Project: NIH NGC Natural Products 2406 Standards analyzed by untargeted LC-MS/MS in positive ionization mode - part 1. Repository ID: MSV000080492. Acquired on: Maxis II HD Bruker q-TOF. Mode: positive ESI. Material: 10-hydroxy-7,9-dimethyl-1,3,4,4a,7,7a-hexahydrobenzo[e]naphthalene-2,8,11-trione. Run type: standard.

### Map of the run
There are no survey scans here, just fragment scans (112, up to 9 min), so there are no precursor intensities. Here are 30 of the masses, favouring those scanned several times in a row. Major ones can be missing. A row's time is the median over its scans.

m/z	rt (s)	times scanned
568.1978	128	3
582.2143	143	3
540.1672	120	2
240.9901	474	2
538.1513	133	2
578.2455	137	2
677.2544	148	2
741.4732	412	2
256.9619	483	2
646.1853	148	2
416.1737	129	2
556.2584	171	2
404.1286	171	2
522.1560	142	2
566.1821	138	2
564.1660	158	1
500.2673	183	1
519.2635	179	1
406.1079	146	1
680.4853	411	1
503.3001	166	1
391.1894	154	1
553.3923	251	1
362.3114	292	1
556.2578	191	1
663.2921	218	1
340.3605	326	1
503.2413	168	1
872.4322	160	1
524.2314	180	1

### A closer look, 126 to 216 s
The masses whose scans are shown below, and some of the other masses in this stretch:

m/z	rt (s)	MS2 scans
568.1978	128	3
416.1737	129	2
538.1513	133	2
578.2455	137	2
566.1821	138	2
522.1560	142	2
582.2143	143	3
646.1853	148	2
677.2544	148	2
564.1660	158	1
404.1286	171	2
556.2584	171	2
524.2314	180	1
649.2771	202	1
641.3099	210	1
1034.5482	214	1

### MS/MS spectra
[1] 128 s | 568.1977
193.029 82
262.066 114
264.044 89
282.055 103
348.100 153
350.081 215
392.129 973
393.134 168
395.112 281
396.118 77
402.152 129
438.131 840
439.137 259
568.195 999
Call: Tentative composition C26H34NO13+. This scan alone may not settle the call.
Structure candidates for C26H30O13 [M+NH4]+, most likely first: Neoliquiritin 2''-apioside, O=C1CC(c2ccc(O)cc2)Oc2cc(OC3OC(CO)C(O)C(O)C3OC3OCC(O)(CO)C3O)ccc21 8%; Liguiritigenin-7-O-apiosyl-4'-O-glucoside, O=C1CC(c2ccc(OC3OC(CO)C(O)C(O)C3O)cc2)Oc2cc(OC3OCC(O)(CO)C3O)ccc21 7%; Liquiritin apioside, O=C1CC(c2ccc(OC3OC(CO)C(O)C(O)C3OC3OCC(O)(CO)C3O)cc2)Oc2cc(O)ccc21 6%; other 79%
Peak formulas, by exact mass: 396.118: C14H22NO12+; 402.152: C21H24NO7+

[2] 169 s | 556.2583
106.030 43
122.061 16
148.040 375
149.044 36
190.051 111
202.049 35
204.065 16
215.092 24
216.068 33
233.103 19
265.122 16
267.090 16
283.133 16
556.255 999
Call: Tentative composition C30H38NO9+. Class: Steroids and steroid derivatives.
Structure candidates for C30H37NO9 [M+H]+, most likely first: CC(=O)OCC1(C)C(OC(C)=O)CCCCC2C1CC(O)C1(C)Oc3cc(-c4cccnc4)oc(=O)c3C(O)C21 7%; CC(=O)OCC1(C)C(C)CCC2(C)C1CC(OC(=O)CO)C1(C)Oc3cc(-c4cccnc4)oc(=O)c3C(O)C21 6%; CCC(=O)OCC1(C)C(OC(C)=O)CCC2(C)C1CC(O)C1(C)Oc3cc(-c4cccnc4)oc(=O)c3C(O)C21 (in silico) 6%; other 81%
Peak formulas, by exact mass: 106.030: C6H4NO+; 122.061: C7H8NO+; 148.040: C8H6NO2+; 190.051: C10H8NO3+; 202.049: C11H8NO3+; 204.065: C11H10NO3+; 215.092: C10H15O5+; 216.068: C12H10NO3+; 233.103: C10H17O6+; 265.122: C18H17O2+; 283.133: C18H19O3+; 556.255: C30H38NO9+ (precursor)

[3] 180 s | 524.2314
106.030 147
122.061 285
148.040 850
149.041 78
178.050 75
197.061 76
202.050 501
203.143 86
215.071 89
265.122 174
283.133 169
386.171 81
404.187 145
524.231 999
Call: Likely 7-deacetylpyripyropene A, CC(=O)OCC1(C)C(OC(C)=O)CCC2(C)C1CC(O)C1(C)Oc3cc(-c4cccnc4)oc(=O)c3C(O)C21 (C29H35NO9, [M+H-H2O]+). Class: Steroids and steroid derivatives.
Structure candidates for C29H35NO9 [M+H-H2O]+, most likely first: 7-deacetylpyripyropene A, CC(=O)OCC1(C)C(OC(C)=O)CCC2(C)C1CC(O)C1(C)Oc3cc(-c4cccnc4)oc(=O)c3C(O)C21 82%; 1-deacetylpyripyropene A, CC(=O)OCC1(C)C(O)CCC2(C)C1CC(OC(C)=O)C1(C)Oc3cc(-c4cccnc4)oc(=O)c3C(O)C21 4%; other 14%
Peak formulas, by exact mass: 106.030: C6H4NO+; 122.061: C7H8NO+; 148.040: C8H6NO2+; 178.050: C9H8NO3+; 197.061: C13H9O2+; 202.050: C11H8NO3+; 203.143: C14H19O+; 215.071: C13H11O3+; 265.122: C18H17O2+; 283.133: C18H19O3+; 404.187: C25H26NO4+; 524.231: C29H34NO8+ (precursor)

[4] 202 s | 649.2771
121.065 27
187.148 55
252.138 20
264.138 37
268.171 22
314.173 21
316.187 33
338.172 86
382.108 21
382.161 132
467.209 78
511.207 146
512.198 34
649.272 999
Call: Likely CC=CC=CC=CC(=O)OC1C(N2C(=O)CCC2C(=O)O)C2=C(C(=O)N(C(CCC(=O)O)C(=O)O)C2)C2(C)CCCC(C)(C)C12 (C33H42N2O10, [M+Na]+).
Structure candidates for C33H42N2O10 [M+Na]+, most likely first: CC=CC=CC=CC(=O)OC1C(N2C(=O)CCC2C(=O)O)C2=C(C(=O)N(C(CCC(=O)O)C(=O)O)C2)C2(C)CCCC(C)(C)C12 70%; other 30%
Peak formulas, by exact mass: 121.065: C8H9O+ from *C(=O)C=CC=CC=CC; 187.148: C14H19+; 268.171: C18H22NO+; 316.187: C17H27NNaO3+; 649.272: C33H42N2NaO10+ (precursor)

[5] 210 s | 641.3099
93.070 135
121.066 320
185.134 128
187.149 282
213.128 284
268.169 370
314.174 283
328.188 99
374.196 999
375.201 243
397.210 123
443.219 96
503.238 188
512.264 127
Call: C34H45N2O10+; most likely C34H44N2O10 as [M+H]+. No structure assigned. Class: Carboxylic acids and derivatives.
Structure candidates for C34H44N2O10 [M+H]+, most likely first: CC=CC=CC=CC(=O)OC1C(N2C(=O)CCC2C(=O)O)C2=C(C(=O)N(C(CCC(=O)OC)C(=O)O)C2)C2(C)CCCC(C)(C)C12 (in silico) 12%; other 88%
Peak formulas, by exact mass: 93.070: C7H9+; 121.066: C8H9O+; 185.134: C14H17+; 187.149: C14H19+; 213.128: C15H17O+; 268.169: C18H22NO+; 314.174: C19H24NO3+; 374.196: C21H28NO5+; 512.264: C29H38NO7+

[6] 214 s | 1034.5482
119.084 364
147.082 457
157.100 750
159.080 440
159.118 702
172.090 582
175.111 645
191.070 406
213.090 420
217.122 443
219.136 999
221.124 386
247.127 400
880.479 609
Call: Tentative composition C50H84NO21+.
Structure candidates for C50H83NO21 [M+H]+, most likely first: Tomatine, CC1CCC2(NC1)OC1CC3C4CCC5CC(OC6OC(CO)C(OC7OC(CO)C(O)C(OC8OCC(O)C(O)C8O)C7OC7OC(CO)C(O)C(O)C7O)C(O)C6O)CCC5(C)C4CCC3(C)C1C2C 11%; other 89%
Peak formulas, by exact mass: 119.084: C9H11+; 147.082: C10H11O+; 157.100: C12H13+; 159.080: C11H11O+; 159.118: C12H15+; 175.111: C12H15O+; 191.070: C11H11O3+; 213.090: C14H13O2+; 217.122: C14H17O2+; 219.136: C14H19O2+; 880.479: C38H74NO21+

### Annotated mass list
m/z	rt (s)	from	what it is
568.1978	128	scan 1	tentatively C26H34NO13+
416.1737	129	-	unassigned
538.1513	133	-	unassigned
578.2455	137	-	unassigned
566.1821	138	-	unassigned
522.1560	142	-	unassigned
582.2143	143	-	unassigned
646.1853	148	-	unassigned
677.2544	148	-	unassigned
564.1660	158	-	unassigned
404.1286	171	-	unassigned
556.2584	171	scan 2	tentatively C30H38NO9+
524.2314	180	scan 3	likely 7-deacetylpyripyropene A, C29H35NO9 [M+H-H2O]+
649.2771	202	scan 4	likely CC=CC=CC=CC(=O)OC1C(N2C(=O)CCC2C(=O)O)C2=C(C(=O)N(C(CCC(=O)O)C(=O)O)C2)C2(C)CCCC(C)(C)C12, C33H42N2O10 [M+Na]+
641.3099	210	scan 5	probably C34H44N2O10 [M+H]+
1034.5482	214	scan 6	tentatively C50H84NO21+